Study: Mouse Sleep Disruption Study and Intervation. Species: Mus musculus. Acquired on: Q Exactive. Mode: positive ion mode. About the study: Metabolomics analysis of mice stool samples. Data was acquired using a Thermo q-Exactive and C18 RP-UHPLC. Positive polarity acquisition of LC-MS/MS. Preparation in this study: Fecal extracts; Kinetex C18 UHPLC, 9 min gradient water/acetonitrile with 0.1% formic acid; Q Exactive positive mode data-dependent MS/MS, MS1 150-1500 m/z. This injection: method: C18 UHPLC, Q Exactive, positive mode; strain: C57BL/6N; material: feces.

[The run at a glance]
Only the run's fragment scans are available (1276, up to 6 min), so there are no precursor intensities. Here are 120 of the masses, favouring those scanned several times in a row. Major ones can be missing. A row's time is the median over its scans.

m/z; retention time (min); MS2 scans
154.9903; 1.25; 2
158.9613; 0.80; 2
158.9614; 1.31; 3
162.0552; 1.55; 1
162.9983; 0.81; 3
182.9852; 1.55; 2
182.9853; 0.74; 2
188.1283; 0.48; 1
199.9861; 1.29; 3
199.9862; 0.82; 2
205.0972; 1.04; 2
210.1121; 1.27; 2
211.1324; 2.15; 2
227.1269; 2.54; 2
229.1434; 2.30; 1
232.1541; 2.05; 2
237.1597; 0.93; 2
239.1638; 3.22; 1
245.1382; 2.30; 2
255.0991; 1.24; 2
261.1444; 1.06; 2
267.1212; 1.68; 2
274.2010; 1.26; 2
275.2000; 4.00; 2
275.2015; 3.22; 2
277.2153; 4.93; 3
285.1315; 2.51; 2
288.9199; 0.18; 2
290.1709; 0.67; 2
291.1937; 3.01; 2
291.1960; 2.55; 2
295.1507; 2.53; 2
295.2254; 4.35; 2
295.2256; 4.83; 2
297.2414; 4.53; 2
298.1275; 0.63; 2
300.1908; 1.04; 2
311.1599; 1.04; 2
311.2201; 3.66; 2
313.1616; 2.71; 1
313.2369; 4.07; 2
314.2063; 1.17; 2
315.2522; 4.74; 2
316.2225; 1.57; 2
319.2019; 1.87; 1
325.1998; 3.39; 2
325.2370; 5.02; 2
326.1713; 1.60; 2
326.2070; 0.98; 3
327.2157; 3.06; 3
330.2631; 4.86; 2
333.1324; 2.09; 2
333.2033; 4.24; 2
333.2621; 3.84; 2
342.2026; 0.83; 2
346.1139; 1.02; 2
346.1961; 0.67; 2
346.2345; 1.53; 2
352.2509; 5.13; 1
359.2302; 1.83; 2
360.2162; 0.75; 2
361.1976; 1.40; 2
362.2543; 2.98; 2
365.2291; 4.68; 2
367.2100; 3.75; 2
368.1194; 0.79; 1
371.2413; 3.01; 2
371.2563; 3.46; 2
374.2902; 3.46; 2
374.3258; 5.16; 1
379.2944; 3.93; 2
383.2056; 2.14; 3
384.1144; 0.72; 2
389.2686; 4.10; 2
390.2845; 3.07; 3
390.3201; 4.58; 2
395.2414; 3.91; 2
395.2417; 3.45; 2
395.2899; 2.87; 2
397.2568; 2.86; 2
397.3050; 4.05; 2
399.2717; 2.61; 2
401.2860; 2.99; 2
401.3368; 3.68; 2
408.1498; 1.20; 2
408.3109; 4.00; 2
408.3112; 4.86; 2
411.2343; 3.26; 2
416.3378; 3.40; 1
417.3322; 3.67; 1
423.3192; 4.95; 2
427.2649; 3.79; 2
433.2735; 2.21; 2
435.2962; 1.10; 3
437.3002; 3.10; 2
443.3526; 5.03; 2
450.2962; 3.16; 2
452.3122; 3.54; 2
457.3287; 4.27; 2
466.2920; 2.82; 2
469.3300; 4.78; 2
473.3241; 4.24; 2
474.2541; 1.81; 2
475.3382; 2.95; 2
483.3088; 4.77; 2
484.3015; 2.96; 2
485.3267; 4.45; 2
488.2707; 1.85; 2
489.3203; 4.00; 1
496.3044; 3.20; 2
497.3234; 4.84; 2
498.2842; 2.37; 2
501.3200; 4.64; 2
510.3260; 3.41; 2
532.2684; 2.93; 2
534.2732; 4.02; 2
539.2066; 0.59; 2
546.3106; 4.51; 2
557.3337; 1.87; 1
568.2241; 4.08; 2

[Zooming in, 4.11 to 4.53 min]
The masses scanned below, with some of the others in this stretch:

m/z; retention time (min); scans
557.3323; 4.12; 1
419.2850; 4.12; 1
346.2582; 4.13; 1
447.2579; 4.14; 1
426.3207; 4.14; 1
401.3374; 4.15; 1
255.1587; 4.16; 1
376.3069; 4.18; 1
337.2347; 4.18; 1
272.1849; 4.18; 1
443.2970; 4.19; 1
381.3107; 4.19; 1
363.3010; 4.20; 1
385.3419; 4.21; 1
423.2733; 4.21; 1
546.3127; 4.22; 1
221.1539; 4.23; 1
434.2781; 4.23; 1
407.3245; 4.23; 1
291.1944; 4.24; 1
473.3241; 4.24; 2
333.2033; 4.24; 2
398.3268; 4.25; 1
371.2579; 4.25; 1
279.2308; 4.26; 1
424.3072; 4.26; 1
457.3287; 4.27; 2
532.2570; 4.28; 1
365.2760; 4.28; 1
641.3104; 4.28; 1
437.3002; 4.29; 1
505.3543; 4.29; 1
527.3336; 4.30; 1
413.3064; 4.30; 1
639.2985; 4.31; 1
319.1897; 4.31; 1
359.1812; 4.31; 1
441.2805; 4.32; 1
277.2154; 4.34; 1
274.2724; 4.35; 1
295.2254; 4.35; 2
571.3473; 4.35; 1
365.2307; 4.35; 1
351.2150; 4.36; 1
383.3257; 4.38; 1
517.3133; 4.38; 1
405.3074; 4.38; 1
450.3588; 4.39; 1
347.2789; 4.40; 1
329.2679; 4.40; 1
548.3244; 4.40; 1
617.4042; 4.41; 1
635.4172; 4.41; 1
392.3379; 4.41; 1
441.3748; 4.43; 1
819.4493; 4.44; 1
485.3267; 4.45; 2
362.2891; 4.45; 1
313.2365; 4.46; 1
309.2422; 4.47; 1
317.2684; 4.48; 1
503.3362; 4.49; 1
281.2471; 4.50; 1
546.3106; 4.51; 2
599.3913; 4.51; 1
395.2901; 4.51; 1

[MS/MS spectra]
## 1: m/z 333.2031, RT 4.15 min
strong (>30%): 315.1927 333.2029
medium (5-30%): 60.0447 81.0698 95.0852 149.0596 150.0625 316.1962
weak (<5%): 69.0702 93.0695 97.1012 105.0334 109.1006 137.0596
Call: Tentative composition C20H29O4+. Another ion of the same compound would help confirm this.
Annotated peaks: 333.2029 C20H29O4+ (precursor) | 315.1927 C20H27O3+ | 149.0596 C9H9O2+ | 137.0596 C8H9O2+ | 109.1006 C8H13+ | 105.0334 C7H5O+ | 97.1012 C7H13+ | 95.0852 C7H11+ | 93.0695 C7H9+ | 81.0698 C6H9+ | 69.0702 C5H9+

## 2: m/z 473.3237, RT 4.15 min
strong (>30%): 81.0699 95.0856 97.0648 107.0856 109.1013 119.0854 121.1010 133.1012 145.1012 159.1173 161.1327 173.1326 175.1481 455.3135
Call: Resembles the [M+H-H2O]+ spectrum of Asiatic Acid (CC1CCC2(C(=O)O)CCC3(C)C(=CCC4C5(C)CC(O)C(O)C(C)(CO)C5CCC43C)C2C1C, m/z 471.3469); the precursor differs by +O -CH2. That gives C29H45O5+. Treat the relationship as a lead only.
Annotated peaks: 455.3135 C29H43O4+ | 175.1481 C13H19+ | 173.1326 C13H17+ | 161.1327 C12H17+ | 159.1173 C12H15+ | 145.1012 C11H13+ | 133.1012 C10H13+ | 119.0854 C9H11+ | 109.1013 C8H13+ | 107.0856 C8H11+ | 97.0648 C6H9O+ | 95.0856 C7H11+ | 81.0699 C6H9+

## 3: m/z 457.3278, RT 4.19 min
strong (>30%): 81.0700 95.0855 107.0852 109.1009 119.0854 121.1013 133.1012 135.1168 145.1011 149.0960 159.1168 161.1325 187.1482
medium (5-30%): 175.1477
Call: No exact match. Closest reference: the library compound, CC1(C(=O)O)CCC2(C)CCC3(C)C(=C2C1)CC(=O)C1C2(C)CCC(=O)C(C)(C)C2CCC13C ([M+H]+ 469.3312), shifted by -12.0000 (-C). Likely C29H44O4, observed as [M+H]+. The link is tentative.
Annotated peaks: 187.1482 C14H19+ | 175.1477 C13H19+ | 161.1325 C12H17+ | 159.1168 C12H15+ | 149.0960 C10H13O+ | 145.1011 C11H13+ | 135.1168 C10H15+ | 133.1012 C10H13+ | 119.0854 C9H11+ | 109.1009 C8H13+ | 107.0852 C8H11+ | 95.0855 C7H11+ | 81.0700 C6H9+

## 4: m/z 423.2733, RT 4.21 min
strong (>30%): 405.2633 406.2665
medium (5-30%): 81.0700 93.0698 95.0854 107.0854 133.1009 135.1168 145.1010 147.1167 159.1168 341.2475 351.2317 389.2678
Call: C24H39O6+; most likely C24H38O6 as [M+H]+. No structure assigned.
Annotated peaks: 405.2633 C24H37O5+ | 351.2317 C24H31O2+ | 341.2475 C23H33O2+ | 159.1168 C12H15+ | 147.1167 C11H15+ | 145.1010 C11H13+ | 135.1168 C10H15+ | 133.1009 C10H13+ | 107.0854 C8H11+ | 95.0854 C7H11+ | 93.0698 C7H9+ | 81.0700 C6H9+

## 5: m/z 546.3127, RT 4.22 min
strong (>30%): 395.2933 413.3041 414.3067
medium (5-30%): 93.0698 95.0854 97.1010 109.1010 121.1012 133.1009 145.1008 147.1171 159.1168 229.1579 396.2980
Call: Tentative composition C27H48NO8S+.

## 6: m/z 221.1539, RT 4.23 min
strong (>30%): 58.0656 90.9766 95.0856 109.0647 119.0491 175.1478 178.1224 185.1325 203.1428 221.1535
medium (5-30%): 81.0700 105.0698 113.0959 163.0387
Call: Composition C14H21O2+; not identified further.
Annotated peaks: 221.1535 C14H21O2+ (precursor) | 203.1428 C14H19O+ | 185.1325 C14H17+ | 175.1478 C13H19+ | 119.0491 C8H7O+ | 113.0959 C7H13O+ | 109.0647 C7H9O+ | 105.0698 C8H9+ | 95.0856 C7H11+ | 81.0700 C6H9+

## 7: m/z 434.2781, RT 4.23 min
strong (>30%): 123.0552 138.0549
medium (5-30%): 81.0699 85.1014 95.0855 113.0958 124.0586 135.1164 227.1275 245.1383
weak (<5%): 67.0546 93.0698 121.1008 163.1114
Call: Tentative composition C21H40NO8+. This scan alone may not settle the call.

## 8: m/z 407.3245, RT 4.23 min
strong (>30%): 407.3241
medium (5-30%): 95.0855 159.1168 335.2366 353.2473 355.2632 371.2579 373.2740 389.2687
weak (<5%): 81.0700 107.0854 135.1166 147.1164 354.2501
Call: By mass alone: 159.1168 C12H15+, 107.0854 C8H11+, 95.0855 C7H11+, 81.0700 C6H9+. No confident formula. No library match.

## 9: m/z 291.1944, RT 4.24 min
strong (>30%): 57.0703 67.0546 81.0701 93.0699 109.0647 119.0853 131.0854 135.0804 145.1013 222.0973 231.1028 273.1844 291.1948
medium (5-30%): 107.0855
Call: Composition C18H27O3+; not identified further.
Annotated peaks: 291.1948 C18H27O3+ (precursor) | 273.1844 C18H25O2+ | 145.1013 C11H13+ | 135.0804 C9H11O+ | 131.0854 C10H11+ | 119.0853 C9H11+ | 109.0647 C7H9O+ | 107.0855 C8H11+ | 93.0699 C7H9+ | 81.0701 C6H9+ | 67.0546 C5H7+ | 57.0703 C4H9+

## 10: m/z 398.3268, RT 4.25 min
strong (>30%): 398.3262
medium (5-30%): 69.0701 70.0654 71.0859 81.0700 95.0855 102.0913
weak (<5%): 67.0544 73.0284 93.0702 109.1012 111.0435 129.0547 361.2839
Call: Composition C23H44NO4+; not identified further. This scan alone may not settle the call.
Annotated peaks: 398.3262 C23H44NO4+ (precursor) | 129.0547 C6H9O3+ | 111.0435 C6H7O2+ | 109.1012 C8H13+ | 102.0913 C5H12NO+ | 95.0855 C7H11+ | 93.0702 C7H9+ | 81.0700 C6H9+ | 73.0284 C3H5O2+ | 71.0859 C5H11+ | 70.0654 C4H8N+ | 69.0701 C5H9+ | 67.0544 C5H7+

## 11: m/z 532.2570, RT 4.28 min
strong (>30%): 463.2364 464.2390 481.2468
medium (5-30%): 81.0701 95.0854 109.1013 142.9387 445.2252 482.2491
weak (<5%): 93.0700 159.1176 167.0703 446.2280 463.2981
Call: Candidate ion formulas, none certain: C25H42NO9S+, score 0.56; C28H38NO9+, score 0.15. Under C25H42NO9S+: fragments: 167.0703 C9H11O3+, 109.1013 C8H13+, 95.0854 C7H11+, 93.0700 C7H9+, 81.0701 C6H9+. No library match.

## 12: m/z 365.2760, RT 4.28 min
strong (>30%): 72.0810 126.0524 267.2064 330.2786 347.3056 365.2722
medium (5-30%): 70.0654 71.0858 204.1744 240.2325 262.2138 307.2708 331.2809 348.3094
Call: By mass alone: 72.0810 C4H10N+, 71.0858 C5H11+, 70.0654 C4H8N+. Possible markers: 70.0654 (proline immonium). No confident formula. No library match.

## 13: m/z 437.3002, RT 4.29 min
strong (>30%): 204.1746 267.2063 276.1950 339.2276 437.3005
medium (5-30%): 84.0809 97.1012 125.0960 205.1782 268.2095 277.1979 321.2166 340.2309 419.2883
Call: Tentative composition C24H41N2O5+.
Annotated peaks: 437.3005 C24H41N2O5+ (precursor) | 419.2883 C24H39N2O4+ | 339.2276 C18H31N2O4+ | 321.2166 C18H29N2O3+ | 276.1950 C17H26NO2+ | 267.2063 C15H27N2O2+ | 204.1746 C14H22N+ | 125.0960 C8H13O+ | 97.1012 C7H13+ | 84.0809 C5H10N+

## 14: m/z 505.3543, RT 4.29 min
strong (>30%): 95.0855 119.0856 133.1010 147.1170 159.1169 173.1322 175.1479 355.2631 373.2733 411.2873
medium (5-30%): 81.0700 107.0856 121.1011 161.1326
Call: C30H49O6+; most likely C30H48O6 as [M+H]+. No structure assigned. Class: Prenol lipids.
Structure candidates for C30H48O6 [M+H]+, most likely first: Myrianthic acid, CC1CCC2(C(=O)O)CCC3(C)C(=CCC4C5(C)CC(O)C(O)C(C)(CO)C5CCC43C)C2C1(C)O, p=0.11 | 1,2,3,19-Tetrahydroxyurs-12-en-28-oic acid, CC1CCC2(C(=O)O)CCC3(C)C(=CCC4C5(C)C(O)C(O)C(O)C(C)(C)C5CCC43C)C2C1(C)O, p=0.03 | none of these, p=0.86
Annotated peaks: 411.2873 C27H39O3+ | 373.2733 C24H37O3+ | 355.2631 C24H35O2+ | 175.1479 C13H19+ | 173.1322 C13H17+ | 161.1326 C12H17+ | 159.1169 C12H15+ | 147.1170 C11H15+ | 133.1010 C10H13+ | 119.0856 C9H11+ | 107.0856 C8H11+ | 95.0855 C7H11+ | 81.0700 C6H9+

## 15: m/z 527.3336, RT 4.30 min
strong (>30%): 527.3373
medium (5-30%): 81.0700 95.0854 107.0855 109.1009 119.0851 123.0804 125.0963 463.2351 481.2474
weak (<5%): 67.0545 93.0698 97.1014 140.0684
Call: Elutes with scan 14, and together they fit one molecule, C30H48O6, as [M+H]+ there and [M+Na]+ here. The ion is then C30H48NaO6+.
Annotated peaks: 527.3373 C30H48NaO6+ (precursor) | 125.0963 C8H13O+ | 123.0804 C8H11O+ | 119.0851 C9H11+ | 109.1009 C8H13+ | 107.0855 C8H11+ | 97.1014 C7H13+ | 95.0854 C7H11+ | 93.0698 C7H9+ | 81.0700 C6H9+ | 67.0545 C5H7+

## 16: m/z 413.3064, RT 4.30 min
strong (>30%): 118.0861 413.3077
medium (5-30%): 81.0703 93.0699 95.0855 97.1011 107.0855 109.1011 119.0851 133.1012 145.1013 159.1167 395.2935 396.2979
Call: Composition C27H41O3+; not identified further.

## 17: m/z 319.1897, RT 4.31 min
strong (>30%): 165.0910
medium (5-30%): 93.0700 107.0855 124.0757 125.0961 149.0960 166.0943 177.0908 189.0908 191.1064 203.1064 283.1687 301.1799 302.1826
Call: Composition C19H27O4+; not identified further.
Annotated peaks: 301.1799 C19H25O3+ | 283.1687 C19H23O2+ | 203.1064 C13H15O2+ | 191.1064 C12H15O2+ | 189.0908 C12H13O2+ | 177.0908 C11H13O2+ | 165.0910 C10H13O2+ | 149.0960 C10H13O+ | 125.0961 C8H13O+ | 107.0855 C8H11+ | 93.0700 C7H9+

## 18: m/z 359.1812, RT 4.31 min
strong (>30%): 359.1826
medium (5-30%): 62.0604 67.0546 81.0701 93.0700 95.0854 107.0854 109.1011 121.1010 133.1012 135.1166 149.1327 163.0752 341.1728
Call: Tentative composition C19H28NaO5+.
Annotated peaks: 359.1826 C19H28NaO5+ (precursor) | 341.1728 C19H26NaO4+ | 163.0752 C10H11O2+ | 149.1327 C11H17+ | 135.1166 C10H15+ | 133.1012 C10H13+ | 109.1011 C8H13+ | 107.0854 C8H11+ | 95.0854 C7H11+ | 93.0700 C7H9+ | 81.0701 C6H9+ | 67.0546 C5H7+

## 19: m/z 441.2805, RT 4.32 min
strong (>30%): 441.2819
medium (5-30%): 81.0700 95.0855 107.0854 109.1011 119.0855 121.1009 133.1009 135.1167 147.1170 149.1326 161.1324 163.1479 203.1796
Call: Tentative composition C24H41O7+. Another ion of the same compound would help confirm this.
Annotated peaks: 441.2819 C24H41O7+ (precursor) | 203.1796 C15H23+ | 163.1479 C12H19+ | 161.1324 C12H17+ | 149.1326 C11H17+ | 147.1170 C11H15+ | 135.1167 C10H15+ | 133.1009 C10H13+ | 119.0855 C9H11+ | 109.1011 C8H13+ | 107.0854 C8H11+ | 95.0855 C7H11+ | 81.0700 C6H9+

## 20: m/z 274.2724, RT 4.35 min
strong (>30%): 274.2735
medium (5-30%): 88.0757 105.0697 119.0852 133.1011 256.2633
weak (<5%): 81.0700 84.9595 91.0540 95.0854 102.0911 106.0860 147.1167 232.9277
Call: Tentative composition C16H36NO2+.

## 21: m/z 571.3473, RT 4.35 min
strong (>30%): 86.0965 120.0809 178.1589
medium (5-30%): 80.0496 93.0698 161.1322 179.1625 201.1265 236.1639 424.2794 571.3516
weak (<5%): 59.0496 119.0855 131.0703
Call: By mass alone: 120.0809 C8H10N+, 93.0698 C7H9+, 86.0965 C5H12N+, 80.0496 C5H6N+. Possible markers: 120.0809 (phenylalanine immonium), 86.0965 (leucine or isoleucine immonium). No confident formula. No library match.

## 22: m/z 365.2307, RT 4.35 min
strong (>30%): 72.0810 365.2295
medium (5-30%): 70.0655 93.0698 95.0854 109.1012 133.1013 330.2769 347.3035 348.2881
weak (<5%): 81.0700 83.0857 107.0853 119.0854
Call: By mass alone: 133.1013 C10H13+, 119.0854 C9H11+, 109.1012 C8H13+, 95.0854 C7H11+, 93.0698 C7H9+, 83.0857 C6H11+, 81.0700 C6H9+, 72.0810 C4H10N+, 70.0655 C4H8N+. Possible markers: 70.0655 (proline immonium). No confident formula. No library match.

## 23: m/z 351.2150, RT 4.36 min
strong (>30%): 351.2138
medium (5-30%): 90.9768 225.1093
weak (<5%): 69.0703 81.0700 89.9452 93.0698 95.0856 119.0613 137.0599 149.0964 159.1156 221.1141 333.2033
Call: Neutral losses: H2O to 333.2033. By mass alone: 95.0856 C7H11+, 93.0698 C7H9+, 81.0700 C6H9+, 69.0703 C5H9+. No confident formula. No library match.

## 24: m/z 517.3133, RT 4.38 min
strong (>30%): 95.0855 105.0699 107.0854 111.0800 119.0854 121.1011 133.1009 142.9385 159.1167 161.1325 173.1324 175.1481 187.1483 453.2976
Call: C30H45O7+; most likely C30H44O7 as [M+H]+. No structure assigned. Class: Prenol lipids.
Annotated peaks: 453.2976 C29H41O4+ | 187.1483 C14H19+ | 175.1481 C13H19+ | 173.1324 C13H17+ | 161.1325 C12H17+ | 159.1167 C12H15+ | 133.1009 C10H13+ | 119.0854 C9H11+ | 111.0800 C7H11O+ | 107.0854 C8H11+ | 105.0699 C8H9+ | 95.0855 C7H11+

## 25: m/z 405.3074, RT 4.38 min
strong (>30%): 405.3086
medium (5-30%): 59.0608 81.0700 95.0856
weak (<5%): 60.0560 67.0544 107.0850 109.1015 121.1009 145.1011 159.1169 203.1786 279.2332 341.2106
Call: C22H42N2NaO3+; most likely C22H42N2O3 as [M+Na]+. No structure assigned. Another ion of the same compound would help confirm this.
Annotated peaks: 405.3086 C22H42N2NaO3+ (precursor) | 279.2332 C18H31O2+ | 159.1169 C12H15+ | 145.1011 C11H13+ | 109.1015 C8H13+ | 107.0850 C8H11+ | 95.0856 C7H11+ | 81.0700 C6H9+ | 67.0544 C5H7+ | 59.0608 C2H7N2+

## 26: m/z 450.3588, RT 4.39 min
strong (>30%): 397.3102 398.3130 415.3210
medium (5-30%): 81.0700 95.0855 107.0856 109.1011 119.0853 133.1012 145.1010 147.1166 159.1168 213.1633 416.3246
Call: C27H48NO4+; most likely C27H44O4 as [M+NH4]+. No structure assigned. Class: Steroids and steroid derivatives.
Structure candidates for C27H44O4 [M+NH4]+, most likely first: 3beta,7alpha-Dihydroxy-5-cholestenoate, CC(CCCC(C)C1CCC2C3C(O)C=C4CC(O)CCC4(C)C3CCC12C)C(=O)O, p=0.17 | CC(CCCC(C)C1CCC2C3=CCC4CC(O)CCC4(C)C3CC(O)C21C)C(=O)O (in silico), p=0.03 | none of these, p=0.80
Annotated peaks: 415.3210 C27H43O3+ | 397.3102 C27H41O2+ | 213.1633 C16H21+ | 159.1168 C12H15+ | 147.1166 C11H15+ | 145.1010 C11H13+ | 133.1012 C10H13+ | 119.0853 C9H11+ | 109.1011 C8H13+ | 107.0856 C8H11+ | 95.0855 C7H11+ | 81.0700 C6H9+

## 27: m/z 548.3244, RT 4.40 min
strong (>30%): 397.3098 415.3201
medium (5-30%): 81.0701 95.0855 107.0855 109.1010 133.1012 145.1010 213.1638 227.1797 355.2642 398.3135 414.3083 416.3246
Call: C27H50NO8S+; most likely C27H46O8S as [M+NH4]+. No structure assigned.
Structure candidates for C27H46O8S [M+NH4]+, most likely first: CC(CCCC(C)C1CCC2C3C(O)CC4CC(OS(=O)(=O)O)CCC4(C)C3CC(O)C12C)C(=O)O (in silico), p=0.10 | none of these, p=0.90
Annotated peaks: 415.3201 C24H47O3S+ | 397.3098 C24H45O2S+ | 227.1797 C17H23+ | 213.1638 C16H21+ | 145.1010 C11H13+ | 133.1012 C10H13+ | 109.1010 C8H13+ | 107.0855 C8H11+ | 95.0855 C7H11+ | 81.0701 C6H9+

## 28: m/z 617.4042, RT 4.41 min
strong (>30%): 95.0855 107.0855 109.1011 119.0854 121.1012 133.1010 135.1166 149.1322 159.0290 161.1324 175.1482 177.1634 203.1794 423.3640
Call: Level 3: related to the [M+H]+ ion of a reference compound, CC(=O)OCC1(C)C(OC(C)=O)CCC2(C)CC3CCC4C(=CC(=O)C5C(C)(C)C(OC(C)=O)CCC45C)CC3(C)CC21, with +H2O (+18.0106 Da). Ion formula C36H57O8+. Probably water added: a hydrated form, or a less dehydrated ion of the same compound; the site is not known.
Annotated peaks: 423.3640 C30H47O+ | 203.1794 C15H23+ | 177.1634 C13H21+ | 175.1482 C13H19+ | 161.1324 C12H17+ | 159.0290 C6H7O5+ | 149.1322 C11H17+ | 135.1166 C10H15+ | 133.1010 C10H13+ | 119.0854 C9H11+ | 109.1011 C8H13+ | 107.0855 C8H11+ | 95.0855 C7H11+

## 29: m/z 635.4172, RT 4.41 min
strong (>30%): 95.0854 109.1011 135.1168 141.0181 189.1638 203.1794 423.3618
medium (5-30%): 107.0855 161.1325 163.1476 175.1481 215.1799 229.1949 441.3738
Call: C36H59O9+; most likely C36H58O9 as [M+H]+. No structure assigned.
Structure candidates for C36H58O9 [M+H]+, most likely first: soyasapogenol B 3-O-beta-glucuronide, CC1(C)CC(O)C2(C)CCC3(C)C(=CCC4C5(C)CCC(OC6OC(C(=O)O)C(O)C(O)C6O)C(C)(CO)C5CCC43C)C2C1, p=0.17 | none of these, p=0.83
Annotated peaks: 441.3738 C30H49O2+ | 423.3618 C30H47O+ | 229.1949 C17H25+ | 215.1799 C16H23+ | 203.1794 C15H23+ | 189.1638 C14H21+ | 175.1481 C13H19+ | 163.1476 C12H19+ | 161.1325 C12H17+ | 141.0181 C6H5O4+ | 135.1168 C10H15+ | 109.1011 C8H13+ | 107.0855 C8H11+ | 95.0854 C7H11+

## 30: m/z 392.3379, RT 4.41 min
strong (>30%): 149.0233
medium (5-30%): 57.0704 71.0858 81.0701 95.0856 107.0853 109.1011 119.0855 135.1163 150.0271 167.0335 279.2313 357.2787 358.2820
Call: By mass alone: 119.0855 C9H11+, 109.1011 C8H13+, 95.0856 C7H11+, 81.0701 C6H9+, 71.0858 C5H11+, 57.0704 C4H9+. No confident formula. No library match.

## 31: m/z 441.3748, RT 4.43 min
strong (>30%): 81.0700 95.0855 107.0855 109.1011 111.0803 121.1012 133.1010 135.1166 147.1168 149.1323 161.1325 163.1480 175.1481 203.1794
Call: Composition C30H49O2+; not identified further. Class: Prenol lipids. This scan alone may not settle the call.
Annotated peaks: 203.1794 C15H23+ | 175.1481 C13H19+ | 163.1480 C12H19+ | 161.1325 C12H17+ | 149.1323 C11H17+ | 147.1168 C11H15+ | 135.1166 C10H15+ | 133.1010 C10H13+ | 111.0803 C7H11O+ | 109.1011 C8H13+ | 107.0855 C8H11+ | 95.0855 C7H11+ | 81.0700 C6H9+

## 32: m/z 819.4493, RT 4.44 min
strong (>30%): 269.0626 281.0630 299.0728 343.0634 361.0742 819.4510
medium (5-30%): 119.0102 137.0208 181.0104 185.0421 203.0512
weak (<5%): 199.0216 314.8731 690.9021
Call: C42H68NaO14+; most likely C42H68O14 as [M+Na]+. No structure assigned. Class: Prenol lipids.
Structure candidates for C42H68O14 [M+Na]+, most likely first: Soyasaponin III, CC1(C)CC(O)C2(C)CCC3(C)C(=CCC4C5(C)CCC(OC6OC(C(=O)O)C(O)C(O)C6OC6OC(CO)C(O)C(O)C6O)C(C)(CO)C5CCC43C)C2C1, p=0.47 | CC1(C)CCC2(CO)C(O)CC3(C)C(=CCC4C5(C)CCC(OC6OC(C(=O)O)C(O)C(O)C6OC6OC(CO)C(O)C(O)C6O)C(C)(C)C5CCC43C)C2C1, p=0.05 | CC1(C)CCC2(C(=O)O)CCC3(C)C(CCC4C5(C)CCCC(C)(OC6OC(C(=O)O)C(O)C(O)C6OC6OC(CO)C(O)C(O)C6O)C5CCC43C)C2(C)C1, p=0.04 | none of these, p=0.44
Annotated peaks: 819.4510 C42H68NaO14+ (precursor) | 269.0626 C10H14NaO7+ | 203.0512 C6H12NaO6+ | 199.0216 C6H8NaO6+ | 185.0421 C6H10NaO5+ | 181.0104 C6H6NaO5+ | 137.0208 C5H6NaO3+ | 119.0102 C5H4NaO2+

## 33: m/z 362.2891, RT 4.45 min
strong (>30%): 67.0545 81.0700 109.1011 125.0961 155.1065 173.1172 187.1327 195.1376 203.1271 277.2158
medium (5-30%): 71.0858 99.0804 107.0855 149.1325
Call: Likely the lipid FA 19:1;O3 (C19H36O5, [M+NH4]+).
Annotated peaks: 277.2158 C18H29O2+ | 203.1271 C10H19O4+ | 195.1376 C12H19O2+ | 187.1327 C10H19O3+ | 173.1172 C9H17O3+ | 155.1065 C9H15O2+ | 149.1325 C11H17+ | 125.0961 C8H13O+ | 109.1011 C8H13+ | 107.0855 C8H11+ | 99.0804 C6H11O+ | 81.0700 C6H9+ | 71.0858 C5H11+ | 67.0545 C5H7+

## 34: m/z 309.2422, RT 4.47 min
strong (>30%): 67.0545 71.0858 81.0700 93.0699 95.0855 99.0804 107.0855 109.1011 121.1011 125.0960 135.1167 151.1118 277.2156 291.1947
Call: Appears at about the same time as scan 33, and the two masses fit one molecule, C19H36O5, as [M+NH4]+ there and [M+H-2H2O]+ here. So this ion is probably C19H33O3+.
Annotated peaks: 277.2156 C18H29O2+ | 151.1118 C10H15O+ | 135.1167 C10H15+ | 125.0960 C8H13O+ | 109.1011 C8H13+ | 107.0855 C8H11+ | 99.0804 C6H11O+ | 95.0855 C7H11+ | 93.0699 C7H9+ | 81.0700 C6H9+ | 71.0858 C5H11+ | 67.0545 C5H7+

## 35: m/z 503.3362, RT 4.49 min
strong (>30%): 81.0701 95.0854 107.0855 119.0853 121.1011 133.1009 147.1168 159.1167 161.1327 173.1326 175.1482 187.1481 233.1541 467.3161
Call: C30H47O6+; most likely C30H46O6 as [M+H]+. No structure assigned.
Annotated peaks: 467.3161 C30H43O4+ | 233.1541 C15H21O2+ | 187.1481 C14H19+ | 175.1482 C13H19+ | 173.1326 C13H17+ | 161.1327 C12H17+ | 159.1167 C12H15+ | 147.1168 C11H15+ | 133.1009 C10H13+ | 119.0853 C9H11+ | 107.0855 C8H11+ | 95.0854 C7H11+ | 81.0701 C6H9+

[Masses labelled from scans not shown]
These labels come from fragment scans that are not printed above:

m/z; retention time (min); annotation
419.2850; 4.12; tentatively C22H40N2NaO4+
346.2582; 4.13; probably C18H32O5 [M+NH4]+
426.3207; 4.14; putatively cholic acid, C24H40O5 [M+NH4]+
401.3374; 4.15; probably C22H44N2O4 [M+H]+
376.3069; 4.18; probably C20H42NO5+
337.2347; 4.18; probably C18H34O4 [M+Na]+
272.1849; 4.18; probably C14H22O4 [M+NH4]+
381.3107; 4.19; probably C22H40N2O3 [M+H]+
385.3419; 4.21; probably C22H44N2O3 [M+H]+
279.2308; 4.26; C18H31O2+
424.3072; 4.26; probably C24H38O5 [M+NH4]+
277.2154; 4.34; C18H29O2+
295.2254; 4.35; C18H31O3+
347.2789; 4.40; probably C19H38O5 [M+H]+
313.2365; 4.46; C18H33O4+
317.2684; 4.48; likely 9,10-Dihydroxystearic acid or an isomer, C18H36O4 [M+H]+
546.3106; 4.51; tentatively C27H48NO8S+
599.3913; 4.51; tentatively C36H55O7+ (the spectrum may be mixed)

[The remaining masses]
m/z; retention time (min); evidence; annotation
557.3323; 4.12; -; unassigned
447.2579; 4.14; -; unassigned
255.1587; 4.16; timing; probably [M+H]+ of the molecule that gives 272.1849 (C14H22O4)
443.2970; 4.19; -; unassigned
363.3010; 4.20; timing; probably [M+H-H2O]+ of the molecule that gives 381.3107 (C22H40N2O3)
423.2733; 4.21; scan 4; probably C24H38O6 [M+H]+
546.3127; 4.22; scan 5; tentatively C27H48NO8S+
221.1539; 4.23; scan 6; C14H21O2+
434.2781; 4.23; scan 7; tentatively C21H40NO8+
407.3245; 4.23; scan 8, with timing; probably [M+Na]+ of the molecule that gives 385.3419 (C22H44N2O3)
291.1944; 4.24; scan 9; C18H27O3+
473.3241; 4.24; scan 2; C29H45O5+
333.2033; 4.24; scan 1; tentatively C20H29O4+
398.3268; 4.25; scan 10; probably C23H44NO4+
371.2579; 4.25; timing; probably [M+H-2H2O]+ of the molecule that gives 424.3072 (C24H38O5)
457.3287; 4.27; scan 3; probably C29H44O4 [M+H]+
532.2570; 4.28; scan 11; unassigned
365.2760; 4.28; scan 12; unassigned
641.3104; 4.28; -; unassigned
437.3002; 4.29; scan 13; tentatively C24H41N2O5+
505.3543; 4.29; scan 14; probably C30H48O6 [M+H]+
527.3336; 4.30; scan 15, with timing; probably [M+Na]+ of the molecule that gives 505.3543 (C30H48O6)
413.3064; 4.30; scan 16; probably C27H41O3+
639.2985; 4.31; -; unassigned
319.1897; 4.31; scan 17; C19H27O4+
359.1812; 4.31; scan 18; tentatively C19H28NaO5+
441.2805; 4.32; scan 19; tentatively C24H41O7+
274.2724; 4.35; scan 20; tentatively C16H36NO2+
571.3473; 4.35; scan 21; unassigned
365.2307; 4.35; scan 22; unassigned
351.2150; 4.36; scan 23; unassigned
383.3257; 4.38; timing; probably [M+H]+ of the molecule that gives 405.3074 (C22H42N2O3)
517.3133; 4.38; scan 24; probably C30H44O7 [M+H]+
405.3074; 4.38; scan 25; probably C22H42N2O3 [M+Na]+
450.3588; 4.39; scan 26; probably C27H44O4 [M+NH4]+
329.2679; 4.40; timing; probably [M+H-H2O]+ of the molecule that gives 347.2789 (C19H38O5)
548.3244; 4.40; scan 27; probably C27H46O8S [M+NH4]+
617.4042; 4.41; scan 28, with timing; probably [M+H-H2O]+ of the molecule that gives 635.4172 (C36H58O9)
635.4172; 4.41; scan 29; probably C36H58O9 [M+H]+
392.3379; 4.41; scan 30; unassigned
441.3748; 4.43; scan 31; probably C30H49O2+
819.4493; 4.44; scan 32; probably C42H68O14 [M+Na]+
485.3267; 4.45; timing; probably [M+H-H2O]+ of the molecule that gives 503.3362 (C30H46O6)
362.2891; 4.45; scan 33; likely FA 19:1;O3, C19H36O5 [M+NH4]+
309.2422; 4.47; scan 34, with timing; probably [M+H-2H2O]+ of the molecule that gives 362.2891 (likely FA 19:1;O3)
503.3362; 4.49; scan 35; probably C30H46O6 [M+H]+
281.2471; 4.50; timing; probably [M+H-2H2O]+ of the molecule that gives 317.2684 (likely 9,10-Dihydroxystearic acid or an isomer)
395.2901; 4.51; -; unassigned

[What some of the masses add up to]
- At 4.18 min, 2 masses probably come from one molecule, C14H22O4: 272.1849 [M+NH4]+ and 255.1587 [M+H]+.
- At 4.19 min, 2 masses probably come from one molecule, C22H40N2O3: 381.3107 [M+H]+ and 363.3010 [M+H-H2O]+.
- At 4.21 min, 2 masses probably come from one molecule, C22H44N2O3: 385.3419 [M+H]+ and 407.3245 [M+Na]+.
- At 4.26 min, 2 masses probably come from one molecule, C24H38O5: 424.3072 [M+NH4]+ and 371.2579 [M+H-2H2O]+.
- At 4.29 min, 2 masses probably come from one molecule, C30H48O6: 505.3543 [M+H]+ and 527.3336 [M+Na]+.
- At 4.38 min, 2 masses probably come from one molecule, C22H42N2O3: 405.3074 [M+Na]+ and 383.3257 [M+H]+.
- At 4.40 min, 2 masses probably come from one molecule, C19H38O5: 347.2789 [M+H]+ and 329.2679 [M+H-H2O]+.
- At 4.41 min, 2 masses probably come from one molecule, C36H58O9: 635.4172 [M+H]+ and 617.4042 [M+H-H2O]+.
- At 4.45 min, 2 masses probably come from one molecule, likely FA 19:1;O3 (C19H36O5): 362.2891 [M+NH4]+ and 309.2422 [M+H-2H2O]+.
- At 4.48 min, 2 masses probably come from one molecule, likely 9,10-Dihydroxystearic acid or an isomer (C18H36O4): 317.2684 [M+H]+ and 281.2471 [M+H-2H2O]+.
- At 4.49 min, 2 masses probably come from one molecule, C30H46O6: 503.3362 [M+H]+ and 485.3267 [M+H-H2O]+.